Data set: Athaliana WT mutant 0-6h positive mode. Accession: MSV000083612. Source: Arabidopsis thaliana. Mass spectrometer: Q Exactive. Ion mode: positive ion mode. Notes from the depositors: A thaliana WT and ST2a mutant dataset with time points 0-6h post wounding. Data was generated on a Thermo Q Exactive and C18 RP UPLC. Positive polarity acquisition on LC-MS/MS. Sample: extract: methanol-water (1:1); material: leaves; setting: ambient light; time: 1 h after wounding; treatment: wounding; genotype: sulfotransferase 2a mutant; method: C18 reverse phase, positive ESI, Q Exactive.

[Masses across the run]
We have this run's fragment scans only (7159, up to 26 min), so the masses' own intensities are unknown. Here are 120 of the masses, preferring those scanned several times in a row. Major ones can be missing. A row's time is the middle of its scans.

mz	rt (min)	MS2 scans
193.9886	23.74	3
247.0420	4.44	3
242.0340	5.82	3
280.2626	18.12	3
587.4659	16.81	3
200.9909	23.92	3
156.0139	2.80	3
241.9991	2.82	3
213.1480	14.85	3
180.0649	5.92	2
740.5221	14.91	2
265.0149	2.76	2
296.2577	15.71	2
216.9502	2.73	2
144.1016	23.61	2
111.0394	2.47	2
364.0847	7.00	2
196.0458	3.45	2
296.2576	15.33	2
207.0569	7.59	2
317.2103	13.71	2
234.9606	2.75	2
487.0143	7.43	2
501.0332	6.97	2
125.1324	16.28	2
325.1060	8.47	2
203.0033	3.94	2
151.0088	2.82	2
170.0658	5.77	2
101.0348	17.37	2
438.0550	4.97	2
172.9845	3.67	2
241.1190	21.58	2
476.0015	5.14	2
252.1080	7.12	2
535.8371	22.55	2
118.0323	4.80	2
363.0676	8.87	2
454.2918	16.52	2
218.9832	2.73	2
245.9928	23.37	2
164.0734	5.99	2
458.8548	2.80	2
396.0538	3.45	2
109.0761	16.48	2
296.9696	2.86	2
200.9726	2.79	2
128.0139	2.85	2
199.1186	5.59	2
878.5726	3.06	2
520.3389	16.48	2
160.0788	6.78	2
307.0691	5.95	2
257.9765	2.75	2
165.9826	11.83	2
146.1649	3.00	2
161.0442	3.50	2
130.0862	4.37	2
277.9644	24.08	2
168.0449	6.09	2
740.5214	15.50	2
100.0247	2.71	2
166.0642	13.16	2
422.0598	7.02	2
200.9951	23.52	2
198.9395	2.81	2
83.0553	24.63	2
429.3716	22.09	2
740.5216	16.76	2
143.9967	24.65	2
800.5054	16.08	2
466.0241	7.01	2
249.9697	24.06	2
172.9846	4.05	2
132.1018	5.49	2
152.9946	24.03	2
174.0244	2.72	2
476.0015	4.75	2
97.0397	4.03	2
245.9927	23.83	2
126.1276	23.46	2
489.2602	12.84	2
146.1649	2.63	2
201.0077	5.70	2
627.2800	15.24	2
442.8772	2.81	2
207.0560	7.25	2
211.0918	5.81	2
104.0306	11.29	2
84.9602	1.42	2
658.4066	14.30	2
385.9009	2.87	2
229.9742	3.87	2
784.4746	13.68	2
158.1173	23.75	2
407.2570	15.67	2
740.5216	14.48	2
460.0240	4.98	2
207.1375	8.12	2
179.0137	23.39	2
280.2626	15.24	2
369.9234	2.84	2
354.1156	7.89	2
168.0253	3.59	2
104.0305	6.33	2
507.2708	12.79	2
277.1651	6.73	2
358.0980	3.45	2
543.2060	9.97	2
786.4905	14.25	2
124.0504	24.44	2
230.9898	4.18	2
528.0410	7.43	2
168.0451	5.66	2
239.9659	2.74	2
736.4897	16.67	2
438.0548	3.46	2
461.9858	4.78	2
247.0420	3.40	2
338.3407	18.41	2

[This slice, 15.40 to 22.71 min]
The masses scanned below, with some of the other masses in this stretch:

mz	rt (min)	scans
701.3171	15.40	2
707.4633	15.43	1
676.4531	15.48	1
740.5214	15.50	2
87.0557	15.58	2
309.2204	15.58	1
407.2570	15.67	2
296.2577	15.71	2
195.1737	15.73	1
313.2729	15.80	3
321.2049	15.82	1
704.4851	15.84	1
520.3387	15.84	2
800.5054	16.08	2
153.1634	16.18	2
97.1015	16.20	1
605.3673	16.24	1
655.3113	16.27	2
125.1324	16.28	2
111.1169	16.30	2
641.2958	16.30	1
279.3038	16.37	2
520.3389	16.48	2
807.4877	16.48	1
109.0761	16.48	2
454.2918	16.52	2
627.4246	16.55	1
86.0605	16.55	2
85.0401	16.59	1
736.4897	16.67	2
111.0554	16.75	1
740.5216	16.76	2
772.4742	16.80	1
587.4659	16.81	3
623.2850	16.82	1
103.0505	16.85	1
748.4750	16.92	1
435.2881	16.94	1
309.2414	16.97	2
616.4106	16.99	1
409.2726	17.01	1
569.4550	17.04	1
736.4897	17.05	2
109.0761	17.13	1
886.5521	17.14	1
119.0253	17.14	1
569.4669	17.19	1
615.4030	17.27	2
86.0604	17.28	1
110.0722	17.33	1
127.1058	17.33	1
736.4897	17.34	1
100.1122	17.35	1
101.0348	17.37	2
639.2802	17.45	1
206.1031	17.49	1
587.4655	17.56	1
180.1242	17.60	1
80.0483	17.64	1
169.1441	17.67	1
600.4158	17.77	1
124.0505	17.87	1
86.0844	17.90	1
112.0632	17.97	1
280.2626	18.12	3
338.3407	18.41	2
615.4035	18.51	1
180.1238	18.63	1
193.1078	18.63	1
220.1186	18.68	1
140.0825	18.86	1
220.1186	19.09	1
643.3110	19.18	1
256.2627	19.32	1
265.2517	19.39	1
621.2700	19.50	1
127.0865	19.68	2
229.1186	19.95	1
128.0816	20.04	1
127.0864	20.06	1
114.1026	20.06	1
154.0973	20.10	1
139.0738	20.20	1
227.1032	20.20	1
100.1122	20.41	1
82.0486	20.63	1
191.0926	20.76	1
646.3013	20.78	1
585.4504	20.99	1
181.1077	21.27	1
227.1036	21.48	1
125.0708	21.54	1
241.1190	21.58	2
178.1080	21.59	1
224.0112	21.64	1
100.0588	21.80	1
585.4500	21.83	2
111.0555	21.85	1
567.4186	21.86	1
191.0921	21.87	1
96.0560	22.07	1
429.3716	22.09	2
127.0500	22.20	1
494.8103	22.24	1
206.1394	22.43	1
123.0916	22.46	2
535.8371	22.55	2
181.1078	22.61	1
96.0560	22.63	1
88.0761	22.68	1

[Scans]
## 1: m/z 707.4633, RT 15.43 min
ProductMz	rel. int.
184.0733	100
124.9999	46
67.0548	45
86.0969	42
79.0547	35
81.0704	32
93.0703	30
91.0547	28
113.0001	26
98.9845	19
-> Low-mass fragments fit 93.0703 C7H9+, 91.0547 C7H7+, 86.0969 C5H12N+, 81.0704 C6H9+, 79.0547 C6H7+, 67.0548 C5H7+. Possible markers: 91.0547 (benzyl or tropylium).

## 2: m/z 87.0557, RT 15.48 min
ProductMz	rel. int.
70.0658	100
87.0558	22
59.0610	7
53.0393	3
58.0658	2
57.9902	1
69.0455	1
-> Low-mass fragments fit 59.0610 C2H7N2+.

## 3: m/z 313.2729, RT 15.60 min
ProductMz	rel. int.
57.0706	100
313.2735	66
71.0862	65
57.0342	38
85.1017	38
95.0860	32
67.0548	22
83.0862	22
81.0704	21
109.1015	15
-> Likely the lipid MG 16:0 (C19H38O4, [M+H-H2O]+). (p = 0.83).
Peak formulas, by exact mass: 57.0342: C3H5O+; 57.0706: C4H9+; 67.0548: C5H7+; 71.0862: C5H11+; 81.0704: C6H9+; 83.0862: C6H11+; 85.1017: C6H13+; 95.0860: C7H11+; 109.1015: C8H13+; 313.2735: C19H37O3+ precursor

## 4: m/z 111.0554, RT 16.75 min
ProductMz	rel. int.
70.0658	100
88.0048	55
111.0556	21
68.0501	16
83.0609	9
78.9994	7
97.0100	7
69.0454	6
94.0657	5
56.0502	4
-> The ion is C5H7N2O+. May be an in-source fragment.

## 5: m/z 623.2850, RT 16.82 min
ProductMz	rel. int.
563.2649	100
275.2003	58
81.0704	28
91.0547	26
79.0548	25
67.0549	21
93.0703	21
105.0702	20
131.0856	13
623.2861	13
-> Tentative composition C36H39N4O6+. This ion alone may not settle the call. (p = 0.82).
Peak formulas, by exact mass: 67.0549: C5H7+; 79.0548: C6H7+; 81.0704: C6H9+; 91.0547: C7H7+; 93.0703: C7H9+; 105.0702: C8H9+; 131.0856: C10H11+; 563.2649: C34H35N4O4+; 623.2861: C36H39N4O6+ precursor

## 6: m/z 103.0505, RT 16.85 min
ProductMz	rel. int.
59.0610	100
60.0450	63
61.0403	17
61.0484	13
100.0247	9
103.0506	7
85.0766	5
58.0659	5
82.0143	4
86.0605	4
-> Likely formula C3H6N2O2 ([M+H]+, ion C3H7N2O2+). (p = 0.83).
Peak formulas, by exact mass: 59.0610: C2H7N2+; 60.0450: C2H6NO+; 103.0506: C3H7N2O2+ precursor
Possible structures for C3H6N2O2 [M+H]+ (probability): Cycloserine, NC1CONC1=O: 0.34; 3-Amino-2-oxazolidone, NN1CCOC1=O: 0.05; none of these: 0.61

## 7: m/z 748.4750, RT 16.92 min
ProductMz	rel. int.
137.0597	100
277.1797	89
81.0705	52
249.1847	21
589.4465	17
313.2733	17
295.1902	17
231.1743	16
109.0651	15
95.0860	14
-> Tentative composition C38H71NO11P+. (p = 0.52).
Peak formulas, by exact mass: 81.0705: C6H9+; 95.0860: C7H11+; 109.0651: C7H9O+; 137.0597: C8H9O2+; 231.1743: C16H23O+; 249.1847: C16H25O2+; 277.1797: C17H25O3+; 295.1902: C17H27O4+; 313.2733: C19H37O3+; 589.4465: C36H61O6+

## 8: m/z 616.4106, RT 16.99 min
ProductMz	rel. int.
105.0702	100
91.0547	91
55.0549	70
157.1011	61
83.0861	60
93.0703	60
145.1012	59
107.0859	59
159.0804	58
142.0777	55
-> Low-mass fragments fit 157.1011 C12H13+, 145.1012 C11H13+, 107.0859 C8H11+, 105.0702 C8H9+, 93.0703 C7H9+, 91.0547 C7H7+, 83.0861 C6H11+, 55.0549 C4H7+. Possible markers: 91.0547 (benzyl or tropylium). Ranked ion formulas (unconfirmed): C36H59NO5P+ 0.16.

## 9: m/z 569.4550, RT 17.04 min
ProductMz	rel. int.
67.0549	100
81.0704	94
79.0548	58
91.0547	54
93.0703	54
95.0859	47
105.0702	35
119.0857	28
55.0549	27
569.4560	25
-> Tentative composition C37H61O4+.
Peak formulas, by exact mass: 55.0549: C4H7+; 67.0549: C5H7+; 79.0548: C6H7+; 81.0704: C6H9+; 91.0547: C7H7+; 93.0703: C7H9+; 95.0859: C7H11+; 105.0702: C8H9+; 119.0857: C9H11+; 569.4560: C37H61O4+ precursor

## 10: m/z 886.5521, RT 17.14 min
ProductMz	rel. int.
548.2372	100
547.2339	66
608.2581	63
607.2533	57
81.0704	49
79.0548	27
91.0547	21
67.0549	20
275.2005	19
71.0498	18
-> Likely formula C55H72N4O6 ([M+H]+, ion C55H73N4O6+). What was isolated is the M+1 isotope of that ion. (p = 0.74)

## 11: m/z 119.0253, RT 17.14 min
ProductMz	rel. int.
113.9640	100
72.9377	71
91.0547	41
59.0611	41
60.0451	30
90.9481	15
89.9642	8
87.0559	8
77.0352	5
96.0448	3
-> No confident match or formula.

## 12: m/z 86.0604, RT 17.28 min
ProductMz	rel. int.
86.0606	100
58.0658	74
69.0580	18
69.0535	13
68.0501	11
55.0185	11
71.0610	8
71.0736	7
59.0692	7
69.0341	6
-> Likely formula C4H7NO ([M+H]+, ion C4H8NO+). (p = 0.80).
Peak formulas, by exact mass: 55.0185: C3H3O+; 58.0658: C3H8N+; 68.0501: C4H6N+; 69.0341: C4H5O+; 86.0606: C4H8NO+ precursor

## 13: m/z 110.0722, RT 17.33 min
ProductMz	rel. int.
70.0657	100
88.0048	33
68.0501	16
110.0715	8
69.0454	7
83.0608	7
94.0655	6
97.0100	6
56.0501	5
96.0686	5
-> Likely formula C5H7N3 ([M+H]+, ion C5H8N3+). (p = 0.78).
Peak formulas, by exact mass: 56.0501: C3H6N+; 68.0501: C4H6N+; 69.0454: C3H5N2+; 70.0657: C4H8N+; 83.0608: C4H7N2+; 110.0715: C5H8N3+ precursor

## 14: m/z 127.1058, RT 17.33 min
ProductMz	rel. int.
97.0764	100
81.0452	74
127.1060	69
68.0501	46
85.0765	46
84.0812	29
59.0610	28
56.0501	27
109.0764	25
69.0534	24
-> Likely formula C6H11N3 ([M+H]+, ion C6H12N3+). What was isolated is the M+1 isotope of that ion. (p = 0.74)

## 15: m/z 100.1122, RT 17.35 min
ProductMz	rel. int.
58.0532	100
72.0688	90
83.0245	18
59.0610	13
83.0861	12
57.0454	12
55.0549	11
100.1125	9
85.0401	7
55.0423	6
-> Precursor loses NH3 to 83.0861, C2H7N to 55.0549. Low-mass fragments fit 83.0861 C6H11+, 55.0549 C4H7+.

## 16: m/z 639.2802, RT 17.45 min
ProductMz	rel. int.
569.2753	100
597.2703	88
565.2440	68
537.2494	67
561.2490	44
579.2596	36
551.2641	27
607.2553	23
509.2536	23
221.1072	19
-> Likely formula C36H38N4O7 ([M+H]+, ion C36H39N4O7+). (p = 0.75).
Peak formulas, by exact mass: 221.1072: C15H13N2+; 565.2440: C33H33N4O5+; 569.2753: C33H37N4O5+; 579.2596: C34H35N4O5+; 597.2703: C34H37N4O6+; 607.2553: C35H35N4O6+

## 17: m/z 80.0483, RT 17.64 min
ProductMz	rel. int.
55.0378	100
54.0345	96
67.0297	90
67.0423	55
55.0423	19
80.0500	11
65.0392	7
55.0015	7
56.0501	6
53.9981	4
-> Low-mass fragments fit 65.0392 C5H5+, 56.0501 C3H6N+, 54.0345 C3H4N+.

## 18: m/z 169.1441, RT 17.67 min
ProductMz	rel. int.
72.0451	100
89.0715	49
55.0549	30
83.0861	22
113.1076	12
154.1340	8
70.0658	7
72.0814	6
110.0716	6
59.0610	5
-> The ion is C8H17N4+. This scan alone may not settle the call. Much of the strong signal is not assigned to this ion.

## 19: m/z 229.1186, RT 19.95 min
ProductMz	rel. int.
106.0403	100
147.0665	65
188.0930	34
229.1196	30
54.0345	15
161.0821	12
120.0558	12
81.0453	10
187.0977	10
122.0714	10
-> Tentative composition C11H13N6+. This ion alone may not settle the call. (p = 0.86).
Peak formulas, by exact mass: 54.0345: C3H4N+; 81.0453: C4H5N2+; 106.0403: C5H4N3+; 120.0558: C6H6N3+; 122.0714: C6H8N3+; 147.0665: C7H7N4+; 161.0821: C8H9N4+; 187.0977: C10H11N4+; 188.0930: C9H10N5+; 229.1196: C11H13N6+ precursor

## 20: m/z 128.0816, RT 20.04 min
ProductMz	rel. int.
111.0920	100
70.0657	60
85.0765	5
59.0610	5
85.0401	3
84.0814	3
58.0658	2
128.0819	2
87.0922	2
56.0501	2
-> Tentative composition C5H10N3O+. Much of the strong signal is not assigned to this ion.

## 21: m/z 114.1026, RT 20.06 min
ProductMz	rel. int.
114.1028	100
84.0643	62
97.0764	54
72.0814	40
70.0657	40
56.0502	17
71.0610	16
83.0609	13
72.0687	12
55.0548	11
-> The ion is C5H12N3+. (p = 0.99).
Peak formulas, by exact mass: 55.0548: C4H7+; 56.0502: C3H6N+; 70.0657: C4H8N+; 71.0610: C3H7N2+; 72.0814: C4H10N+; 83.0609: C4H7N2+; 97.0764: C5H9N2+; 114.1028: C5H12N3+ precursor

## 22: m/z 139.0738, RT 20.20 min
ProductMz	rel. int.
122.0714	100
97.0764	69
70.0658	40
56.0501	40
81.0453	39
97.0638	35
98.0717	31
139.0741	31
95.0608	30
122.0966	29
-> Precursor loses C2H2O to 97.0638. Low-mass fragments fit 122.0714 C6H8N3+, 98.0717 C4H8N3+, 97.0764 C5H9N2+, 95.0608 C5H7N2+, 81.0453 C4H5N2+, 70.0658 C4H8N+. Possible markers: 70.0658 (proline immonium).

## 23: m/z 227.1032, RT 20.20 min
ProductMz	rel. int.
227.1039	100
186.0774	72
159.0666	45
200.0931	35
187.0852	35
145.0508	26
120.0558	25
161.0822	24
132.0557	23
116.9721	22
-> Tentative composition C11H11N6+. (p = 0.59).
Peak formulas, by exact mass: 120.0558: C6H6N3+; 132.0557: C7H6N3+; 145.0508: C7H5N4+; 159.0666: C8H7N4+; 161.0822: C8H9N4+; 186.0774: C9H8N5+; 187.0852: C9H9N5+•; 200.0931: C10H10N5+; 227.1039: C11H11N6+ precursor

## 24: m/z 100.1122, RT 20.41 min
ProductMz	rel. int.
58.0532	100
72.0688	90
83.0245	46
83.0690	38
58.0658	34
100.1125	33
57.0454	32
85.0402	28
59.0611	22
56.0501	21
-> Tentative composition C6H14N+. The call may need more than this one scan. Much of the strong signal is not assigned to this ion.

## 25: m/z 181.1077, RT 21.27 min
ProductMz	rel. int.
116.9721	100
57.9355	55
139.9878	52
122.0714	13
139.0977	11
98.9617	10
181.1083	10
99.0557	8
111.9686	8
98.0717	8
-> Tentative composition C8H13N4O+. The call may need more than this one scan. Much of the strong signal is not assigned to this ion.

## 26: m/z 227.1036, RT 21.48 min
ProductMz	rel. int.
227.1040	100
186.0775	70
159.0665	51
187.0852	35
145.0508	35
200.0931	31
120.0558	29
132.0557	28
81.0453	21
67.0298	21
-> Tentative composition C11H11N6+. (p = 0.59).
Peak formulas, by exact mass: 67.0298: C3H3N2+; 81.0453: C4H5N2+; 120.0558: C6H6N3+; 132.0557: C7H6N3+; 145.0508: C7H5N4+; 159.0665: C8H7N4+; 186.0775: C9H8N5+; 187.0852: C9H9N5+•; 200.0931: C10H10N5+; 227.1040: C11H11N6+ precursor

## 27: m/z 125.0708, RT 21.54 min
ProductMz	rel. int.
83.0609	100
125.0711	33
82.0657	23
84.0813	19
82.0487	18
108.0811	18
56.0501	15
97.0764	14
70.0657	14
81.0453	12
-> Likely formula C6H8N2O ([M+H]+, ion C6H9N2O+). (p = 0.85).
Peak formulas, by exact mass: 56.0501: C3H6N+; 70.0657: C4H8N+; 81.0453: C4H5N2+; 82.0657: C5H8N+; 83.0609: C4H7N2+; 97.0764: C5H9N2+; 125.0711: C6H9N2O+ precursor

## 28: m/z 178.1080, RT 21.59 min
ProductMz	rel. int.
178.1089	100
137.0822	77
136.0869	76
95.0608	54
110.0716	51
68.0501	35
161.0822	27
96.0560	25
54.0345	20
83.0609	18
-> Precursor loses NH3 to 161.0822. Ranked ion formulas (unconfirmed): C8H12N5+ 0.88. If right, neutral C8H11N5, [M+H]+. Under C8H12N5+: peaks explained: 161.0822 C8H9N4+, 137.0822 C6H9N4+, 136.0869 C7H10N3+, 110.0716 C5H8N3+, 96.0560 C4H6N3+, 95.0608 C5H7N2+, 83.0609 C4H7N2+, 68.0501 C4H6N+, 54.0345 C3H4N+. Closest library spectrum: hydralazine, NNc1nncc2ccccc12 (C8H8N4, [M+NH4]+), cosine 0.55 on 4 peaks; too weak to name it. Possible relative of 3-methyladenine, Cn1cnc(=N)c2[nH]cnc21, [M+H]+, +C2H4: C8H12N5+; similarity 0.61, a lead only.

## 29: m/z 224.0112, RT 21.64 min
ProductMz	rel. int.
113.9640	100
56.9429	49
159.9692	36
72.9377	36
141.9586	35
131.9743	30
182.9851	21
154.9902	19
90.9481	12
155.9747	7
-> Likely inorganic or metal-containing ion. (p = 0.80)

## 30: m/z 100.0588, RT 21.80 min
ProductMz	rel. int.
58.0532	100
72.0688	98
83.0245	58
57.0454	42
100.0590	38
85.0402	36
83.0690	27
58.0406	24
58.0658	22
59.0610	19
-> Unassigned.

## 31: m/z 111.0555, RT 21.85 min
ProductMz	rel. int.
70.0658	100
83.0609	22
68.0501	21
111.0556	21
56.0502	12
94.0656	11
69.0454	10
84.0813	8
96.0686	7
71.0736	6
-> Tentative composition C5H7N2O+. The call may need more than this one scan.

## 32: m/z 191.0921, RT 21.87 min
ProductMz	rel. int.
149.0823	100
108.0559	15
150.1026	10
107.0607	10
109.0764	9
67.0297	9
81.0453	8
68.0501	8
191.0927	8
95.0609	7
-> Likely formula C9H10N4O ([M+H]+, ion C9H11N4O+). (p = 0.79).
Peak formulas, by exact mass: 67.0297: C3H3N2+; 68.0501: C4H6N+; 81.0453: C4H5N2+; 95.0609: C5H7N2+; 107.0607: C6H7N2+; 108.0559: C5H6N3+; 109.0764: C6H9N2+; 149.0823: C7H9N4+; 191.0927: C9H11N4O+ precursor

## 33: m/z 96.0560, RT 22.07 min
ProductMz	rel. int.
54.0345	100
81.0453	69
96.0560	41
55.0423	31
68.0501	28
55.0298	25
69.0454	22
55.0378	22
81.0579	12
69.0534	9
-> Tentative composition C4H6N3+. (p = 0.70).
Peak formulas, by exact mass: 54.0345: C3H4N+; 55.0298: C2H3N2+; 69.0454: C3H5N2+; 96.0560: C4H6N3+ precursor
Possible structures for C4H5N3 [M+H]+ (probability): 2-aminopyrimidine, Nc1ncccn1: 0.14; none of these: 0.86

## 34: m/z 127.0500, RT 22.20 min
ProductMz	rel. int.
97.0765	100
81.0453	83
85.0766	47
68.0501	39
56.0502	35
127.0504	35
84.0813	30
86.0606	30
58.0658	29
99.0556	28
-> Likely formula C5H6N2O2 ([M+H]+, ion C5H7N2O2+).

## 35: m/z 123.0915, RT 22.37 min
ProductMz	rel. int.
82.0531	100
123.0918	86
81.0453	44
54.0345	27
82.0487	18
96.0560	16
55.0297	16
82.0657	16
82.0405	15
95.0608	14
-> Likely formula C7H10N2 ([M+H]+, ion C7H11N2+). (p = 0.80).
Peak formulas, by exact mass: 54.0345: C3H4N+; 55.0297: C2H3N2+; 81.0453: C4H5N2+; 82.0657: C5H8N+; 95.0608: C5H7N2+; 123.0918: C7H11N2+ precursor

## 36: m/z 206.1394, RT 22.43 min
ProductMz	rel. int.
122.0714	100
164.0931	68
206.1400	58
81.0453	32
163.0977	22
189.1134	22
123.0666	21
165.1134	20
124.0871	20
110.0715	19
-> Tentative composition C10H16N5+. (p = 0.81).
Peak formulas, by exact mass: 81.0453: C4H5N2+; 110.0715: C5H8N3+; 122.0714: C6H8N3+; 123.0666: C5H7N4+; 124.0871: C6H10N3+; 163.0977: C8H11N4+; 164.0931: C7H10N5+; 165.1134: C8H13N4+; 189.1134: C10H13N4+; 206.1400: C10H16N5+ precursor

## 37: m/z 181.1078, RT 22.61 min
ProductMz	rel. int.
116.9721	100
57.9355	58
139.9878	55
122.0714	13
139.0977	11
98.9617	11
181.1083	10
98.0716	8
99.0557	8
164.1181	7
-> Tentative composition C8H13N4O+. This ion alone may not settle the call. Much of the strong signal is not assigned to this ion.

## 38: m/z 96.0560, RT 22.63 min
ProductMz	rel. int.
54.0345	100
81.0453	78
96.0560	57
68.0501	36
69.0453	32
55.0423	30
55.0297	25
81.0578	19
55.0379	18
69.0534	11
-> Tentative composition C4H6N3+. (p = 0.70).
Peak formulas, by exact mass: 54.0345: C3H4N+; 55.0297: C2H3N2+; 69.0453: C3H5N2+; 96.0560: C4H6N3+ precursor
Possible structures for C4H5N3 [M+H]+ (probability): 2-aminopyrimidine, Nc1ncccn1: 0.14; none of these: 0.86

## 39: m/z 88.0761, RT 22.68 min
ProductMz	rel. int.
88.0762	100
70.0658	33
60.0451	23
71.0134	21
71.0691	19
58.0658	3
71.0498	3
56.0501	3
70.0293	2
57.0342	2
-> Precursor loses H2O to 70.0658, C2H4 to 60.0451, CH2O to 58.0658. Low-mass fragments fit 71.0498 C4H7O+, 70.0658 C4H8N+, 60.0451 C2H6NO+, 58.0658 C3H8N+, 57.0342 C3H5O+, 56.0501 C3H6N+. Possible markers: 70.0658 (proline immonium).

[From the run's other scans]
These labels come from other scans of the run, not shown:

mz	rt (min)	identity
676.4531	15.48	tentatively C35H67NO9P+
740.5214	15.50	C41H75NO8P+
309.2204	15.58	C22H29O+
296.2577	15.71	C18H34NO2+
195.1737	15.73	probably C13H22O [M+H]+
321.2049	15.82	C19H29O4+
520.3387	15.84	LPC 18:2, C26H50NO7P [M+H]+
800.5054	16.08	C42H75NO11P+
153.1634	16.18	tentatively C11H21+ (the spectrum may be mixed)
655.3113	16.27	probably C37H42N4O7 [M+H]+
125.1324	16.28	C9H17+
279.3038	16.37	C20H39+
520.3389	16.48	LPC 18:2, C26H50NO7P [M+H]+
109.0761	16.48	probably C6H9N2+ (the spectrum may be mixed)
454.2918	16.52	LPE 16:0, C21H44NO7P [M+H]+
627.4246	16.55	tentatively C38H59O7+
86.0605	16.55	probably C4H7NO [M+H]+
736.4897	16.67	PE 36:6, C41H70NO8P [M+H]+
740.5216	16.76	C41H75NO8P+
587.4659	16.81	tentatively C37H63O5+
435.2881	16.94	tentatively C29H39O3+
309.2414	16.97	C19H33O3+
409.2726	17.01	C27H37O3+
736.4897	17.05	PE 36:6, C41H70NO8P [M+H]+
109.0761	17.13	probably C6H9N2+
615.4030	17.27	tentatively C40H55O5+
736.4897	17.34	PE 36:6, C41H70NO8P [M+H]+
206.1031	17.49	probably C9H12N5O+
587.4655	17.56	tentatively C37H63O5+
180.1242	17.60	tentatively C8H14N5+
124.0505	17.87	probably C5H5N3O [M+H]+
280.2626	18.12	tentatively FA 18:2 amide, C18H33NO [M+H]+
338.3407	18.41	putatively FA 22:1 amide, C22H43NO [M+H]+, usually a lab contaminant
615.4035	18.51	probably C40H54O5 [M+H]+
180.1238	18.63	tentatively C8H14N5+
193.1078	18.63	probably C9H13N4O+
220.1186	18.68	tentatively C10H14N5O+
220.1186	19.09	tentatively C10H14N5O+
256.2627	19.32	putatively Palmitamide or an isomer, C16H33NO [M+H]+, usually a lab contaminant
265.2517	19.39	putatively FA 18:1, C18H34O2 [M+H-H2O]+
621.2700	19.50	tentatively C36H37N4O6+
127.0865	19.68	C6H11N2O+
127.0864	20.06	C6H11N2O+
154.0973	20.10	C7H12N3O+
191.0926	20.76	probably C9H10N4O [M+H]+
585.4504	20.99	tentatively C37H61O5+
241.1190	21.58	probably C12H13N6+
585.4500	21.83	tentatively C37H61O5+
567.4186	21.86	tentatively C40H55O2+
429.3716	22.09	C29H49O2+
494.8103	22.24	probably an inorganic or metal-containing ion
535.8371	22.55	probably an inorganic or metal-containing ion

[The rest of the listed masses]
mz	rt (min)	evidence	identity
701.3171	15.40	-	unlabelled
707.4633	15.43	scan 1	unlabelled
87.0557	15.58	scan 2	unlabelled
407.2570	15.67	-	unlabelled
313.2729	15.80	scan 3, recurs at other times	likely MG 16:0, C19H38O4 [M+H-H2O]+ (perhaps background, or a peak's tail)
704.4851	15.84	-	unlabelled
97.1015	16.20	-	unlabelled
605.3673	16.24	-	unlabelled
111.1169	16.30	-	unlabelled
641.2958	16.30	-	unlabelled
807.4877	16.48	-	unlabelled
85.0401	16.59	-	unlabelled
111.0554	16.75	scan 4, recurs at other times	probably C5H7N2O+ (perhaps background, or a peak's tail)
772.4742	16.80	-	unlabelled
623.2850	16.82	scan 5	tentatively C36H39N4O6+
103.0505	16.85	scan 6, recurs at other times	probably C3H6N2O2 [M+H]+ (perhaps background, or a peak's tail)
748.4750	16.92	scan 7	tentatively C38H71NO11P+
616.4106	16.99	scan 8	unlabelled
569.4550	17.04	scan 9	tentatively C37H61O4+
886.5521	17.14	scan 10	perhaps an isotope peak of C55H73N4O6+
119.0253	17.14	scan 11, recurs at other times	unlabelled (perhaps background, or a peak's tail)
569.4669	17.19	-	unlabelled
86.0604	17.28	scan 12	probably C4H7NO [M+H]+
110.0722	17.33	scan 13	probably C5H7N3 [M+H]+
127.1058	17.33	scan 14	perhaps an isotope peak of C6H12N3+
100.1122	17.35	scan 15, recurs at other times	unlabelled (perhaps background, or a peak's tail)
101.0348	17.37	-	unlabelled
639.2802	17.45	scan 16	probably C36H38N4O7 [M+H]+
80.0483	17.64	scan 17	unlabelled
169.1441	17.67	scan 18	probably C8H17N4+ (the spectrum may be mixed)
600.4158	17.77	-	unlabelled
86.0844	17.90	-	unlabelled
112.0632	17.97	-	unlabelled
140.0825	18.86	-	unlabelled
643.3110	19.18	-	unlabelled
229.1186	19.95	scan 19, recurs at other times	tentatively C11H13N6+ (perhaps background, or a peak's tail)
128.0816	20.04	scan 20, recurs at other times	tentatively C5H10N3O+ (the spectrum may be mixed) (perhaps background, or a peak's tail)
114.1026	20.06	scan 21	C5H12N3+
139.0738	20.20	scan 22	unlabelled
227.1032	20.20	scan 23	tentatively C11H11N6+
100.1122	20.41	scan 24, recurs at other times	tentatively C6H14N+ (the spectrum may be mixed) (perhaps background, or a peak's tail)
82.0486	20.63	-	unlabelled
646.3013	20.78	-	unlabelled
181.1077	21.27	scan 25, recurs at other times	tentatively C8H13N4O+ (the spectrum may be mixed) (perhaps background, or a peak's tail)
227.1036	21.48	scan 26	tentatively C11H11N6+
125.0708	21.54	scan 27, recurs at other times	probably C6H8N2O [M+H]+ (perhaps background, or a peak's tail)
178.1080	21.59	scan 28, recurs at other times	unlabelled (perhaps background, or a peak's tail)
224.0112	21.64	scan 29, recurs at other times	probably an inorganic or metal-containing ion (perhaps background, or a peak's tail)
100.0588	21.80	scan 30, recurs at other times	unlabelled (perhaps background, or a peak's tail)
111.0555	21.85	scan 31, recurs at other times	tentatively C5H7N2O+ (perhaps background, or a peak's tail)
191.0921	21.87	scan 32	probably C9H10N4O [M+H]+
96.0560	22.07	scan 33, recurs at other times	tentatively C4H6N3+ (perhaps background, or a peak's tail)
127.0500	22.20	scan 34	probably C5H6N2O2 [M+H]+
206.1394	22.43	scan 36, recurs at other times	tentatively C10H16N5+ (perhaps background, or a peak's tail)
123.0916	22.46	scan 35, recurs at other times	probably C7H10N2 [M+H]+ (perhaps background, or a peak's tail)
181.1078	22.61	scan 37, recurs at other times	tentatively C8H13N4O+ (the spectrum may be mixed) (perhaps background, or a peak's tail)
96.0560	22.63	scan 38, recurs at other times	tentatively C4H6N3+ (perhaps background, or a peak's tail)
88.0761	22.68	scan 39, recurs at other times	unlabelled (perhaps background, or a peak's tail)